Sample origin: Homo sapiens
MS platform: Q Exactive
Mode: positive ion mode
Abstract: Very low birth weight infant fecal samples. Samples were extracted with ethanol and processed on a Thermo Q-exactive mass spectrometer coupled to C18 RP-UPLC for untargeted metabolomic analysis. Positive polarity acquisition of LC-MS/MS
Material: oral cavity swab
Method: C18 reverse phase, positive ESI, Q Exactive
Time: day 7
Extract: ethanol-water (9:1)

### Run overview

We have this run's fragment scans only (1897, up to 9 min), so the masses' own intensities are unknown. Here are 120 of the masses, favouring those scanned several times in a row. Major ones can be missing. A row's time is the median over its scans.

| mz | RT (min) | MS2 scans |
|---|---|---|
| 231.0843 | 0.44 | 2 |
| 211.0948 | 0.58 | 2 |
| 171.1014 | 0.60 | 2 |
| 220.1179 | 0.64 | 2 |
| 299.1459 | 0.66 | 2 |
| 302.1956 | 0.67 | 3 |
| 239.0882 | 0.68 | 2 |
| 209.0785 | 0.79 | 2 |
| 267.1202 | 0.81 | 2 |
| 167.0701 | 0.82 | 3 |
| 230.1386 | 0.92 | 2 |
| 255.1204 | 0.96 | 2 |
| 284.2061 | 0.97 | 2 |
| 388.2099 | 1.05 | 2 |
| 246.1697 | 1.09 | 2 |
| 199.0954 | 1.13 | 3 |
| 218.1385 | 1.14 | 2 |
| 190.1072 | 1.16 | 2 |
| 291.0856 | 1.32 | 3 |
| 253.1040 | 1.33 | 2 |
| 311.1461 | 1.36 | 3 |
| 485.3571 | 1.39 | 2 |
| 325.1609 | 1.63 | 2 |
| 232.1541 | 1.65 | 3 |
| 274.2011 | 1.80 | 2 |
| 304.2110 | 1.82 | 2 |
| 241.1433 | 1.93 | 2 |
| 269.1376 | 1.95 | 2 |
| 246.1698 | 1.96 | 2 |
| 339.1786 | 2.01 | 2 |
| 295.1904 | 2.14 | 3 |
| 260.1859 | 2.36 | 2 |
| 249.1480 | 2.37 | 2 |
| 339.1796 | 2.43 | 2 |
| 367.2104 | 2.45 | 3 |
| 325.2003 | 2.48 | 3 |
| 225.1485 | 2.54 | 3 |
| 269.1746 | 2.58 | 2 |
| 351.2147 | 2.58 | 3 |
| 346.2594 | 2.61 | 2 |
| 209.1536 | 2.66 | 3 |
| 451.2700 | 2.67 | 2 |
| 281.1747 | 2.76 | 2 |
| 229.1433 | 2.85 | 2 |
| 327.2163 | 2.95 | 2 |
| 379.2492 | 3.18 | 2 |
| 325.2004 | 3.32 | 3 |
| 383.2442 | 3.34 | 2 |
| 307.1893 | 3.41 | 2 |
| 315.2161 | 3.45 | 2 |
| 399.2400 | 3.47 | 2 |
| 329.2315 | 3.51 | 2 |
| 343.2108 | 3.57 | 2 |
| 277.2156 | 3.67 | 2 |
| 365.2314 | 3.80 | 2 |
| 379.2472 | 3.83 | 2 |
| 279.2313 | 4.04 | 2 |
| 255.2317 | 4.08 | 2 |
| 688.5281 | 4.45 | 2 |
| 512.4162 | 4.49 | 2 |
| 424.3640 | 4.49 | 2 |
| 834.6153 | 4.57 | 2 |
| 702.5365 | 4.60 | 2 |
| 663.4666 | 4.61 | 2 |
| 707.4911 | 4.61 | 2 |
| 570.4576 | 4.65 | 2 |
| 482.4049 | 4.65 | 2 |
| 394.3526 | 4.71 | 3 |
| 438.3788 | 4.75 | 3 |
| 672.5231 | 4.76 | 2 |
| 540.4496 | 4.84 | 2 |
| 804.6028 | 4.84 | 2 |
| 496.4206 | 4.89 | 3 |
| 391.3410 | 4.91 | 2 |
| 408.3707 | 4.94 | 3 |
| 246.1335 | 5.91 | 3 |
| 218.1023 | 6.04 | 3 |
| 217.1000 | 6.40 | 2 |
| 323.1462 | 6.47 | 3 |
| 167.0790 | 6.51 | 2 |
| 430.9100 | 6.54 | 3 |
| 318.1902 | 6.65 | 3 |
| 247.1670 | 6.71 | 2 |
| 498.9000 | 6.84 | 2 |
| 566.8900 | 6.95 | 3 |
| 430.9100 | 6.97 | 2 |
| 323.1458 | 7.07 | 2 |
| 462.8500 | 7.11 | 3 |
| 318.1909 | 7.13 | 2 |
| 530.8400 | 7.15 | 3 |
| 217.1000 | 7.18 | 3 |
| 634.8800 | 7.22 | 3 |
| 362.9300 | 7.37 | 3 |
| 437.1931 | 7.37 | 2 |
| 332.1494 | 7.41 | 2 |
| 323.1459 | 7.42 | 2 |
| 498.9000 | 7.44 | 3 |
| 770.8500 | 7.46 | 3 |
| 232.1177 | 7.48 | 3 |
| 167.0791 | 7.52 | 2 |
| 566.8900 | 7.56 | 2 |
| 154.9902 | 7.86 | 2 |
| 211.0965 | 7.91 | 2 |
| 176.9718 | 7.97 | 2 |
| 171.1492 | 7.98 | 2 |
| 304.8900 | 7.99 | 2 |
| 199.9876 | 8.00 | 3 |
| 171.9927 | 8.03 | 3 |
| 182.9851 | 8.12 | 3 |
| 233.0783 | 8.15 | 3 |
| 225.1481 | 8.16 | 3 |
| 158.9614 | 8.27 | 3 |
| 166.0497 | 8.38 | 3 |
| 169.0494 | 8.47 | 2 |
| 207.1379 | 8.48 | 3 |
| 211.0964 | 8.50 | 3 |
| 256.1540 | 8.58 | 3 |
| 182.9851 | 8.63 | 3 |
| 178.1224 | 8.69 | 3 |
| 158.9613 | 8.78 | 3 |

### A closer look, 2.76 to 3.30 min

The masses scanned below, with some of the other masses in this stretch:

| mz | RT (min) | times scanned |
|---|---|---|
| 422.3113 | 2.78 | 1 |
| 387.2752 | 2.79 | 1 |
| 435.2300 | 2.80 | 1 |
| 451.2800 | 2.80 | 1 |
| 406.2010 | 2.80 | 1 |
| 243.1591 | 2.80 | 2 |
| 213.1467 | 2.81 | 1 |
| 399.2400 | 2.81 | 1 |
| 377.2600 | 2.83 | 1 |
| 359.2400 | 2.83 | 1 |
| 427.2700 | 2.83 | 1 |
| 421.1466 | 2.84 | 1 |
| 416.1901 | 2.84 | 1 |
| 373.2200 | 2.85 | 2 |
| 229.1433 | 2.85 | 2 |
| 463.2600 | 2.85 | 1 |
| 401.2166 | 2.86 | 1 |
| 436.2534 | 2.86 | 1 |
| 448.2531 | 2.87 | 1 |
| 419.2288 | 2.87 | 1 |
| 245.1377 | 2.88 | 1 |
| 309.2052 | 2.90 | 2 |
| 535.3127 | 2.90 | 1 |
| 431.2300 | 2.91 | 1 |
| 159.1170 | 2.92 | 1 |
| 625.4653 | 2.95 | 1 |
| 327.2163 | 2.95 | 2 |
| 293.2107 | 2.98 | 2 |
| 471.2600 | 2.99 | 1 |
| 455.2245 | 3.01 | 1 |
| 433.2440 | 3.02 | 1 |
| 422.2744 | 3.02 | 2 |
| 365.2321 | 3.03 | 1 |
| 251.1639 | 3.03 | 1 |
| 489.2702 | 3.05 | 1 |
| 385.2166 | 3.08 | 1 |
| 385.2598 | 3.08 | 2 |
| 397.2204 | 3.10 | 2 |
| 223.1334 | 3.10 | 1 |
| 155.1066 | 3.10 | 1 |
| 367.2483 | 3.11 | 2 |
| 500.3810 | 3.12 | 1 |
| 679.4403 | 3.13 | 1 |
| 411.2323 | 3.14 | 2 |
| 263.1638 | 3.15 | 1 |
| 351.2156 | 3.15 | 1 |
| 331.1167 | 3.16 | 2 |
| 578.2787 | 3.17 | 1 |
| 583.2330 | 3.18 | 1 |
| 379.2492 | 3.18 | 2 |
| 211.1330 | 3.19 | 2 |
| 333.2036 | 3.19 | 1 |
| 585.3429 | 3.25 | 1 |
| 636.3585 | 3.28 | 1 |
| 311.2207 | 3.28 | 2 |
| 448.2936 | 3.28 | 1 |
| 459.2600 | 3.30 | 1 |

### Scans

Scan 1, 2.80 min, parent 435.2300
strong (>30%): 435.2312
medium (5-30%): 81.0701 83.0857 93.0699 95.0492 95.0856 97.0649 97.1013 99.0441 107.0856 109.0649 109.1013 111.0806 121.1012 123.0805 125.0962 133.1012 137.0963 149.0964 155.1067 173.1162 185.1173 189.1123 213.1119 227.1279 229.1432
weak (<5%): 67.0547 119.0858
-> Ion formula probably C26H36KO3+. Another ion of the same compound would help confirm this.
Peak formulas, by exact mass:
67.0547 = C5H7+
81.0701 = C6H9+
83.0857 = C6H11+
93.0699 = C7H9+
95.0492 = C6H7O+
95.0856 = C7H11+
97.0649 = C6H9O+
97.1013 = C7H13+
99.0441 = C5H7O2+
107.0856 = C8H11+
109.0649 = C7H9O+
109.1013 = C8H13+
111.0806 = C7H11O+
119.0858 = C9H11+
133.1012 = C10H13+
137.0963 = C9H13O+
149.0964 = C10H13O+
155.1067 = C9H15O2+
173.1162 = C9H17O3+
185.1173 = C10H17O3+
435.2312 = precursor

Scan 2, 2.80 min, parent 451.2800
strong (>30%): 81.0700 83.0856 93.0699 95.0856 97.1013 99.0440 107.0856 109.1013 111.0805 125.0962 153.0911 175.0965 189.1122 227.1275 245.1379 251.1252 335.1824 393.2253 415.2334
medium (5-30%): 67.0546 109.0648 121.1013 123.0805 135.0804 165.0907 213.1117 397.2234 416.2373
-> Fragments with one fitting formula: 109.1013 C8H13+, 107.0856 C8H11+, 97.1013 C7H13+, 95.0856 C7H11+, 93.0699 C7H9+, 83.0856 C6H11+, 81.0700 C6H9+, 67.0546 C5H7+. Tentative formulas, best first: C24H39N2O6+, score 0.35. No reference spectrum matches.

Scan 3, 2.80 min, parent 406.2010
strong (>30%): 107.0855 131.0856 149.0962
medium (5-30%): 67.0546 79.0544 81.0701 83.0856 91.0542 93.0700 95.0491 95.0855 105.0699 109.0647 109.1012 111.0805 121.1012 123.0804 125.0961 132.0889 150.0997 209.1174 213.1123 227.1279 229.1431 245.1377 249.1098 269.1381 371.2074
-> Fragments with one fitting formula: 149.0962 C10H13O+, 131.0856 C10H11+, 109.1012 C8H13+, 107.0855 C8H11+, 105.0699 C8H9+, 95.0855 C7H11+, 93.0700 C7H9+, 91.0542 C7H7+, 83.0856 C6H11+, 81.0701 C6H9+, 79.0544 C6H7+, 67.0546 C5H7+. No formula scored well. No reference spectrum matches.

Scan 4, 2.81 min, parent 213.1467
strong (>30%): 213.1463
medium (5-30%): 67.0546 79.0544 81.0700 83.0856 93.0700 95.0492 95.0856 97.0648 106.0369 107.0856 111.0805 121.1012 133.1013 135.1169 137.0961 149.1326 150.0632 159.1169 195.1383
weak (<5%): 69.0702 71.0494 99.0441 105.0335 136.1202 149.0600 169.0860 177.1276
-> Fragments with one fitting formula: 149.1326 C11H17+, 135.1169 C10H15+, 107.0856 C8H11+, 95.0856 C7H11+, 93.0700 C7H9+, 83.0856 C6H11+. No formula scored well. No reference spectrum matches.

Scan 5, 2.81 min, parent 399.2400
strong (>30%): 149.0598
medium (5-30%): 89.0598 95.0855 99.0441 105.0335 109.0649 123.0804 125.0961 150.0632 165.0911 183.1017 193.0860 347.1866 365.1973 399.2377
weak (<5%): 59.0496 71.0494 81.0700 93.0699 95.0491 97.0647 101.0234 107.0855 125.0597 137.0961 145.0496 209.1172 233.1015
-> Ion formula probably C21H35O7+.
Ranked candidates for C21H34O7 [M+H]+:
CCCCOCCOCCOCCOCCOCCOC(=O)c1ccccc1 (0.46)
other (0.54)
Peak formulas, by exact mass:
59.0496 = C3H7O+
71.0494 = C4H7O+
81.0700 = C6H9+
89.0598 = C4H9O2+
93.0699 = C7H9+
95.0855 = C7H11+
97.0647 = C6H9O+
99.0441 = C5H7O2+
105.0335 = C7H5O+
107.0855 = C8H11+
109.0649 = C7H9O+
137.0961 = C9H13O+
145.0496 = C6H9O4+
149.0598 = C9H9O2+
165.0911 = C10H13O2+
183.1017 = C10H15O3+
193.0860 = C11H13O3+
347.1866 = C20H27O5+
365.1973 = C20H29O6+
399.2377 = precursor

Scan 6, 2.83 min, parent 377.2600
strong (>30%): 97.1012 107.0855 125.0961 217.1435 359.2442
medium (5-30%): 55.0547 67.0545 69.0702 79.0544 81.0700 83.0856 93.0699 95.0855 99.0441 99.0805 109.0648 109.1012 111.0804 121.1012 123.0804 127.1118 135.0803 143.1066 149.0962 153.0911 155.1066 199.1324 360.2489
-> Fragments with one fitting formula: 149.0962 C10H13O+, 109.1012 C8H13+, 107.0855 C8H11+, 97.1012 C7H13+, 95.0855 C7H11+, 93.0699 C7H9+, 83.0856 C6H11+, 81.0700 C6H9+, 79.0544 C6H7+, 69.0702 C5H9+, 67.0545 C5H7+, 55.0547 C4H7+. No formula scored well. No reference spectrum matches.

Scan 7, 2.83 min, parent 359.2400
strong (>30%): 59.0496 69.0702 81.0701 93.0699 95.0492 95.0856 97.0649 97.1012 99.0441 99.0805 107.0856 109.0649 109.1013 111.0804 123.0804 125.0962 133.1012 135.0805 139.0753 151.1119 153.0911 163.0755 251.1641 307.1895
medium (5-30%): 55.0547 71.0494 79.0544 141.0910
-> Fragments with one fitting formula: 151.1119 C10H15O+, 133.1012 C10H13+, 109.1013 C8H13+, 109.0649 C7H9O+, 107.0856 C8H11+, 97.1012 C7H13+, 97.0649 C6H9O+, 95.0856 C7H11+, 93.0699 C7H9+, 81.0701 C6H9+, 79.0544 C6H7+, 71.0494 C4H7O+, 69.0702 C5H9+, 59.0496 C3H7O+, 55.0547 C4H7+. No formula scored well. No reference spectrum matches.

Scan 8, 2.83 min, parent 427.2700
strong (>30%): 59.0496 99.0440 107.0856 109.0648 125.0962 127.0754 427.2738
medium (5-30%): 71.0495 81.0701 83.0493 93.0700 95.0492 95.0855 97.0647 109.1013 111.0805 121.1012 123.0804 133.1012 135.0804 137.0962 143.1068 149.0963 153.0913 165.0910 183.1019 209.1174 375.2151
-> Fragments with one fitting formula: 149.0963 C10H13O+, 143.1068 C8H15O2+, 133.1012 C10H13+, 109.1013 C8H13+, 107.0856 C8H11+, 95.0855 C7H11+, 93.0700 C7H9+, 83.0493 C5H7O+, 81.0701 C6H9+, 71.0495 C4H7O+, 59.0496 C3H7O+. Tentative formulas, best first: C23H39O7+, score 0.46. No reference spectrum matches. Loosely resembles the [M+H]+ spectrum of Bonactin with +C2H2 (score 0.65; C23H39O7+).

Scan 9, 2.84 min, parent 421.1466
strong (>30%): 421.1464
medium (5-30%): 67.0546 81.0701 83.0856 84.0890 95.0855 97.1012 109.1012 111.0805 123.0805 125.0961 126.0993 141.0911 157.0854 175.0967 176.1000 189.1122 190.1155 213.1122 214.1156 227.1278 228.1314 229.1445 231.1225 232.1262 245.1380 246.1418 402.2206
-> C19H26NaO9+; most likely C19H26O9 as [M+Na]+. No structure assigned. Another ion of the same compound would help confirm this.
Peak formulas, by exact mass:
67.0546 = C5H7+
81.0701 = C6H9+
83.0856 = C6H11+
95.0855 = C7H11+
97.1012 = C7H13+
109.1012 = C8H13+
111.0805 = C7H11O+
141.0911 = C8H13O2+
157.0854 = C8H13O3+
175.0967 = C8H15O4+
189.1122 = C9H17O4+
213.1122 = C11H17O4+
227.1278 = C12H19O4+
229.1445 = C12H21O4+
231.1225 = C11H19O5+
245.1380 = C12H21O5+
421.1464 = precursor

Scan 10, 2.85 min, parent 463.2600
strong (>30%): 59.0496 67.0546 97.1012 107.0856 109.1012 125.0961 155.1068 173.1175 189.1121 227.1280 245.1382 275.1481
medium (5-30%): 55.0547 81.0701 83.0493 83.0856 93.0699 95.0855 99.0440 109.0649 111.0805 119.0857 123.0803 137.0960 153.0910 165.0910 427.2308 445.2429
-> Fragments with one fitting formula: 155.1068 C9H15O2+, 119.0857 C9H11+, 109.1012 C8H13+, 109.0649 C7H9O+, 107.0856 C8H11+, 97.1012 C7H13+, 95.0855 C7H11+, 93.0699 C7H9+, 83.0856 C6H11+, 83.0493 C5H7O+, 81.0701 C6H9+, 67.0546 C5H7+, 59.0496 C3H7O+, 55.0547 C4H7+. Tentative formulas, best first: C26H40O5P+, score 0.17. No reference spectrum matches.

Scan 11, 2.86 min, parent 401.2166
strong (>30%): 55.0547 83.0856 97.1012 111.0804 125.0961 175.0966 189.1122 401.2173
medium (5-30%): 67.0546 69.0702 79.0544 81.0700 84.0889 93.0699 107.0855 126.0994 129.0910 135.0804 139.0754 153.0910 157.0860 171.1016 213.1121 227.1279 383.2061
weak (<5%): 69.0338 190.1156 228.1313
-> Ion formula probably C20H33O8+.
Peak formulas, by exact mass:
55.0547 = C4H7+
67.0546 = C5H7+
69.0338 = C4H5O+
69.0702 = C5H9+
79.0544 = C6H7+
81.0700 = C6H9+
83.0856 = C6H11+
93.0699 = C7H9+
97.1012 = C7H13+
107.0855 = C8H11+
111.0804 = C7H11O+
129.0910 = C7H13O2+
135.0804 = C9H11O+
139.0754 = C8H11O2+
153.0910 = C9H13O2+
157.0860 = C8H13O3+
171.1016 = C9H15O3+
175.0966 = C8H15O4+
189.1122 = C9H17O4+
213.1121 = C11H17O4+
227.1279 = C12H19O4+
383.2061 = C20H31O7+
401.2173 = precursor

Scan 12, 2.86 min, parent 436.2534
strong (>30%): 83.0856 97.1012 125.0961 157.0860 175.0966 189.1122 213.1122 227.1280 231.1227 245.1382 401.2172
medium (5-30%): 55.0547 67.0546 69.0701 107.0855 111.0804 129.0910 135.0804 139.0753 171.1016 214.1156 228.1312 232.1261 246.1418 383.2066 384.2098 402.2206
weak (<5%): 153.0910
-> Ion formula probably C20H38NO9+.
Peak formulas, by exact mass:
55.0547 = C4H7+
67.0546 = C5H7+
69.0701 = C5H9+
83.0856 = C6H11+
97.1012 = C7H13+
107.0855 = C8H11+
111.0804 = C7H11O+
129.0910 = C7H13O2+
135.0804 = C9H11O+
139.0753 = C8H11O2+
153.0910 = C9H13O2+
157.0860 = C8H13O3+
171.1016 = C9H15O3+
175.0966 = C8H15O4+
189.1122 = C9H17O4+
213.1122 = C11H17O4+
227.1280 = C12H19O4+
231.1227 = C11H19O5+
245.1382 = C12H21O5+
383.2066 = C20H31O7+
401.2172 = C20H33O8+

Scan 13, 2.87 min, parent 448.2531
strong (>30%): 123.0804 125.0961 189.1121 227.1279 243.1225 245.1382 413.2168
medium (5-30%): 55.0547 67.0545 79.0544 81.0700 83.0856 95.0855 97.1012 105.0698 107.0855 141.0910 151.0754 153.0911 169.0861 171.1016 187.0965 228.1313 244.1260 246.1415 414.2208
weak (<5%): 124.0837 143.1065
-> Ion formula probably C21H38NO9+.
Peak formulas, by exact mass:
55.0547 = C4H7+
67.0545 = C5H7+
79.0544 = C6H7+
81.0700 = C6H9+
83.0856 = C6H11+
95.0855 = C7H11+
97.1012 = C7H13+
105.0698 = C8H9+
107.0855 = C8H11+
141.0910 = C8H13O2+
143.1065 = C8H15O2+
151.0754 = C9H11O2+
153.0911 = C9H13O2+
169.0861 = C9H13O3+
171.1016 = C9H15O3+
187.0965 = C9H15O4+
189.1121 = C9H17O4+
227.1279 = C12H19O4+
243.1225 = C12H19O5+
245.1382 = C12H21O5+
413.2168 = C21H33O8+

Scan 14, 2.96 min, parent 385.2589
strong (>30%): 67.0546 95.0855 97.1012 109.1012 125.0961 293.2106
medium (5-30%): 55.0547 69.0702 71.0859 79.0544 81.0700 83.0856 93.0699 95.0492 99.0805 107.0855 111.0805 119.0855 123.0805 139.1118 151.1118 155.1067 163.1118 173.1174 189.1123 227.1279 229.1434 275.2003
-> Ion formula probably C21H37O6+.
Peak formulas, by exact mass:
55.0547 = C4H7+
67.0546 = C5H7+
69.0702 = C5H9+
71.0859 = C5H11+
79.0544 = C6H7+
81.0700 = C6H9+
83.0856 = C6H11+
93.0699 = C7H9+
95.0492 = C6H7O+
95.0855 = C7H11+
97.1012 = C7H13+
99.0805 = C6H11O+
107.0855 = C8H11+
109.1012 = C8H13+
111.0805 = C7H11O+
119.0855 = C9H11+
139.1118 = C9H15O+
151.1118 = C10H15O+
155.1067 = C9H15O2+
163.1118 = C11H15O+
173.1174 = C9H17O3+
189.1123 = C9H17O4+
227.1279 = C12H19O4+
229.1434 = C12H21O4+
275.2003 = C18H27O2+
293.2106 = C18H29O3+

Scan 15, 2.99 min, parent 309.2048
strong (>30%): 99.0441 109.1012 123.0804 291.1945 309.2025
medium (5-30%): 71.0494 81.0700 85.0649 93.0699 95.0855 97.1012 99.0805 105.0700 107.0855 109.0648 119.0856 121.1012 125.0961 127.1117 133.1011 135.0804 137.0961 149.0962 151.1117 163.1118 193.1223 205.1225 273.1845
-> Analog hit: FA 18:3;O2 | [M+H-H2O]+ | delta +15.9949 | +O. That gives C18H29O4+. Treat the relationship as a lead only.
Peak formulas, by exact mass:
71.0494 = C4H7O+
81.0700 = C6H9+
85.0649 = C5H9O+
93.0699 = C7H9+
95.0855 = C7H11+
97.1012 = C7H13+
99.0441 = C5H7O2+
99.0805 = C6H11O+
105.0700 = C8H9+
107.0855 = C8H11+
109.0648 = C7H9O+
109.1012 = C8H13+
119.0856 = C9H11+
133.1011 = C10H13+
135.0804 = C9H11O+
137.0961 = C9H13O+
149.0962 = C10H13O+
151.1117 = C10H15O+
163.1118 = C11H15O+
193.1223 = C12H17O2+
291.1945 = C18H27O3+
309.2025 = precursor

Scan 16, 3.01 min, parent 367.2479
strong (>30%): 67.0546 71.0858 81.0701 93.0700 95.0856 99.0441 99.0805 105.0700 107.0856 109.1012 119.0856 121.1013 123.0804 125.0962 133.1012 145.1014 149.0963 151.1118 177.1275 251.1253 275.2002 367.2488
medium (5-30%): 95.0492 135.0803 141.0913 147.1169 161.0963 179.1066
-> The ion is C21H35O5+.
Peak formulas, by exact mass:
67.0546 = C5H7+
71.0858 = C5H11+
81.0701 = C6H9+
93.0700 = C7H9+
95.0492 = C6H7O+
95.0856 = C7H11+
99.0441 = C5H7O2+
99.0805 = C6H11O+
105.0700 = C8H9+
107.0856 = C8H11+
109.1012 = C8H13+
119.0856 = C9H11+
133.1012 = C10H13+
135.0803 = C9H11O+
141.0913 = C8H13O2+
145.1014 = C11H13+
147.1169 = C11H15+
149.0963 = C10H13O+
151.1118 = C10H15O+
161.0963 = C11H13O+
177.1275 = C12H17O+
179.1066 = C11H15O2+
275.2002 = C18H27O2+
367.2488 = precursor

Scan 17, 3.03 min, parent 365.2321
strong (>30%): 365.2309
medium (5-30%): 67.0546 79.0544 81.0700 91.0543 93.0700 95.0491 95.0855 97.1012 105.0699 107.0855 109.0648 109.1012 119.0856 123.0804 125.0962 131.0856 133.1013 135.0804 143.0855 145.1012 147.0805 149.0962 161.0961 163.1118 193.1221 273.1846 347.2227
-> The ion is C21H33O5+.
Peak formulas, by exact mass:
67.0546 = C5H7+
79.0544 = C6H7+
81.0700 = C6H9+
91.0543 = C7H7+
93.0700 = C7H9+
95.0491 = C6H7O+
95.0855 = C7H11+
97.1012 = C7H13+
105.0699 = C8H9+
107.0855 = C8H11+
109.0648 = C7H9O+
109.1012 = C8H13+
119.0856 = C9H11+
131.0856 = C10H11+
133.1013 = C10H13+
135.0804 = C9H11O+
143.0855 = C11H11+
145.1012 = C11H13+
147.0805 = C10H11O+
149.0962 = C10H13O+
161.0961 = C11H13O+
163.1118 = C11H15O+
193.1221 = C12H17O2+
273.1846 = C18H25O2+
347.2227 = C21H31O4+
365.2309 = precursor

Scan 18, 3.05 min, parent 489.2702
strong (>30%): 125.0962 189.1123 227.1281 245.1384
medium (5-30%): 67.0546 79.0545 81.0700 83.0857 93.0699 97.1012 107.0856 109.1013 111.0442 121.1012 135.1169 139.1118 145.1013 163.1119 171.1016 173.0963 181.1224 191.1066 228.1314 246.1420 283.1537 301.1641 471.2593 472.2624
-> The ion is C24H41O10+.
Peak formulas, by exact mass:
67.0546 = C5H7+
79.0545 = C6H7+
81.0700 = C6H9+
83.0857 = C6H11+
93.0699 = C7H9+
97.1012 = C7H13+
107.0856 = C8H11+
109.1013 = C8H13+
111.0442 = C6H7O2+
135.1169 = C10H15+
139.1118 = C9H15O+
145.1013 = C11H13+
163.1119 = C11H15O+
171.1016 = C9H15O3+
173.0963 = C12H13O+
181.1224 = C11H17O2+
189.1123 = C9H17O4+
191.1066 = C12H15O2+
227.1281 = C12H19O4+
245.1384 = C12H21O5+
283.1537 = C15H23O5+
301.1641 = C15H25O6+
471.2593 = C24H39O9+

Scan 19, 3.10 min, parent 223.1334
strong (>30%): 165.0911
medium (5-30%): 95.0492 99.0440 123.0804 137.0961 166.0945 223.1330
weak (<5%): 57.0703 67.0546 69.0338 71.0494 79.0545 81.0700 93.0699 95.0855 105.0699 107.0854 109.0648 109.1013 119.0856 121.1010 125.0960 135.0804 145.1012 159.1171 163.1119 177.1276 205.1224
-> C13H19O3+; most likely C13H18O3 as [M+H]+. No structure assigned.
Ranked candidates for C13H18O3 [M+H]+:
2,5,7,8-tetramethyl-3,4-dihydrochromene-2,6-diol, Cc1c(C)c2c(c(C)c1O)CCC(C)(O)O2 (0.10)
other (0.90)
Peak formulas, by exact mass:
95.0492 = C6H7O+
95.0855 = C7H11+
99.0440 = C5H7O2+
137.0961 = C9H13O+
165.0911 = C10H13O2+
205.1224 = C13H17O2+
223.1330 = precursor

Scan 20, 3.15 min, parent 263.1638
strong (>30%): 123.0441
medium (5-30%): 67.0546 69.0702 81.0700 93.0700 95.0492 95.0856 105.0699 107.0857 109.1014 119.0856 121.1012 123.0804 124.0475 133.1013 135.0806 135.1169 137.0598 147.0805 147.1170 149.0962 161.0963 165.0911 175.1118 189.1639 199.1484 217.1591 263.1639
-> The ion is C16H23O3+.
Peak formulas, by exact mass:
67.0546 = C5H7+
69.0702 = C5H9+
81.0700 = C6H9+
93.0700 = C7H9+
95.0492 = C6H7O+
95.0856 = C7H11+
105.0699 = C8H9+
107.0857 = C8H11+
109.1014 = C8H13+
119.0856 = C9H11+
123.0441 = C7H7O2+
133.1013 = C10H13+
135.0806 = C9H11O+
135.1169 = C10H15+
137.0598 = C8H9O2+
147.0805 = C10H11O+
147.1170 = C11H15+
149.0962 = C10H13O+
161.0963 = C11H13O+
165.0911 = C10H13O2+
175.1118 = C12H15O+
189.1639 = C14H21+
199.1484 = C15H19+
217.1591 = C15H21O+
263.1639 = precursor

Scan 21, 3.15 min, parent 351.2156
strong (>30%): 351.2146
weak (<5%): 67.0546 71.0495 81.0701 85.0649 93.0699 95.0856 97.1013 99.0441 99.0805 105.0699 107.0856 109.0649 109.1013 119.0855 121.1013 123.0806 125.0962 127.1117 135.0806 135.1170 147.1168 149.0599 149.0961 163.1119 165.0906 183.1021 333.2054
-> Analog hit: FA 18:3;O2 | [M+H-H2O]+ | delta +58.0055 | +C2H2O2. That gives C20H31O5+. Treat the relationship as a lead only.
Peak formulas, by exact mass:
67.0546 = C5H7+
71.0495 = C4H7O+
81.0701 = C6H9+
85.0649 = C5H9O+
93.0699 = C7H9+
95.0856 = C7H11+
97.1013 = C7H13+
105.0699 = C8H9+
107.0856 = C8H11+
109.0649 = C7H9O+
109.1013 = C8H13+
119.0855 = C9H11+
135.0806 = C9H11O+
135.1170 = C10H15+
147.1168 = C11H15+
149.0599 = C9H9O2+
149.0961 = C10H13O+
163.1119 = C11H15O+
165.0906 = C10H13O2+
183.1021 = C10H15O3+
333.2054 = C20H29O4+
351.2146 = precursor

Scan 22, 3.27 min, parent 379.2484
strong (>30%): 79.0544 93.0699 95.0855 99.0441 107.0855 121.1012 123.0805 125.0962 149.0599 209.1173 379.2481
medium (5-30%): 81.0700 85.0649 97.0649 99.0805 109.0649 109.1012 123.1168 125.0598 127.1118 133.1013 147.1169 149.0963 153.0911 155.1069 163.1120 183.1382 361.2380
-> The ion is C22H35O5+.
Peak formulas, by exact mass:
79.0544 = C6H7+
81.0700 = C6H9+
85.0649 = C5H9O+
93.0699 = C7H9+
95.0855 = C7H11+
97.0649 = C6H9O+
99.0441 = C5H7O2+
99.0805 = C6H11O+
107.0855 = C8H11+
109.0649 = C7H9O+
109.1012 = C8H13+
123.1168 = C9H15+
125.0598 = C7H9O2+
127.1118 = C8H15O+
133.1013 = C10H13+
147.1169 = C11H15+
149.0599 = C9H9O2+
149.0963 = C10H13O+
153.0911 = C9H13O2+
155.1069 = C9H15O2+
163.1120 = C11H15O+
183.1382 = C11H19O2+
209.1173 = C12H17O3+
361.2380 = C22H33O4+
379.2481 = precursor

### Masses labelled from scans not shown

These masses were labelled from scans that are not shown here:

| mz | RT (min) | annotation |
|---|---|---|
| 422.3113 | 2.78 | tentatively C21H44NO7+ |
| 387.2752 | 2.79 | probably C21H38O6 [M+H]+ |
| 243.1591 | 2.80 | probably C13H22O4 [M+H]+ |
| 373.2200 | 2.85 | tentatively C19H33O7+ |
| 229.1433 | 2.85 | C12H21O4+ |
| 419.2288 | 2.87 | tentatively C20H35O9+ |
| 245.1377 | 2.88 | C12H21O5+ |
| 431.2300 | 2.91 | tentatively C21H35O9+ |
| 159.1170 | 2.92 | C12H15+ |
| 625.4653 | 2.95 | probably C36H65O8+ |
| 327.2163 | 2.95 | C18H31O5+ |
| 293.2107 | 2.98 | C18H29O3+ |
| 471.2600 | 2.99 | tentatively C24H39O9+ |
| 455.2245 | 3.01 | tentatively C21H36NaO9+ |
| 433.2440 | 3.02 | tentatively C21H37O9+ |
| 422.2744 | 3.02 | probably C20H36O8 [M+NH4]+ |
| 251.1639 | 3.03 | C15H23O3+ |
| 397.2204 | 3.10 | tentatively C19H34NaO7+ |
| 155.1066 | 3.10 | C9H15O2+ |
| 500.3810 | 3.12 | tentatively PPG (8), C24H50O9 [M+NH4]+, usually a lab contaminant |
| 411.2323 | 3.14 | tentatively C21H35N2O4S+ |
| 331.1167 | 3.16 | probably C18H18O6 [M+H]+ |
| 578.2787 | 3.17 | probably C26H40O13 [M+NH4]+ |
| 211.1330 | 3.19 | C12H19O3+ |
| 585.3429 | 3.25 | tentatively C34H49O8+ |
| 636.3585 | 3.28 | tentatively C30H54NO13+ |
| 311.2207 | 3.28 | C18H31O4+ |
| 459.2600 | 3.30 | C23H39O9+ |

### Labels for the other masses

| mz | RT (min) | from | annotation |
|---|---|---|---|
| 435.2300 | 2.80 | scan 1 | tentatively C26H36KO3+ |
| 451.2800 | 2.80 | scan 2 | unlabelled |
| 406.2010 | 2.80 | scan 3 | unlabelled |
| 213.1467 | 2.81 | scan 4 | unlabelled |
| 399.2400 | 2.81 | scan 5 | tentatively C21H35O7+ |
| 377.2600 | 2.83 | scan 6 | unlabelled |
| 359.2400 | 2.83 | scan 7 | unlabelled |
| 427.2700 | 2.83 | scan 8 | unlabelled |
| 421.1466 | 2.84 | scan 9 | probably C19H26O9 [M+Na]+ |
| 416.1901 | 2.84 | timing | probably [M+NH4]+ of the molecule that gives 421.1466 (C19H26O9) |
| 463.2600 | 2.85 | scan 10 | unlabelled |
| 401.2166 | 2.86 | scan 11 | tentatively C20H33O8+ |
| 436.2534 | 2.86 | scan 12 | tentatively C20H38NO9+ |
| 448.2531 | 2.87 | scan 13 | tentatively C21H38NO9+ |
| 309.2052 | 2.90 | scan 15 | C18H29O4+ |
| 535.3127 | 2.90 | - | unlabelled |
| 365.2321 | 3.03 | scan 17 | C21H33O5+ |
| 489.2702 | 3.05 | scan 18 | C24H41O10+ |
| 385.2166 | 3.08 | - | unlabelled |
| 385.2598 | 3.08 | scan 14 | tentatively C21H37O6+ |
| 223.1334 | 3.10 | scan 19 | probably C13H18O3 [M+H]+ |
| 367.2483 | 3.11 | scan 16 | C21H35O5+ |
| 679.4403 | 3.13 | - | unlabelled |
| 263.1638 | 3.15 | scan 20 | C16H23O3+ |
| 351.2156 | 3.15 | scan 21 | C20H31O5+ |
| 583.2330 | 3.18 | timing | probably [M+Na]+ of the molecule that gives 578.2787 (C26H40O13) |
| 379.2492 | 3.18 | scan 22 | C22H35O5+ |
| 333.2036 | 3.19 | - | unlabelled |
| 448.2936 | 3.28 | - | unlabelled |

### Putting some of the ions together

- At 2.84 min, 2 masses probably come from one molecule, C19H26O9: 421.1466 [M+Na]+ and 416.1901 [M+NH4]+.
- At 3.17 min, 2 masses probably come from one molecule, C26H40O13: 578.2787 [M+NH4]+ and 583.2330 [M+Na]+.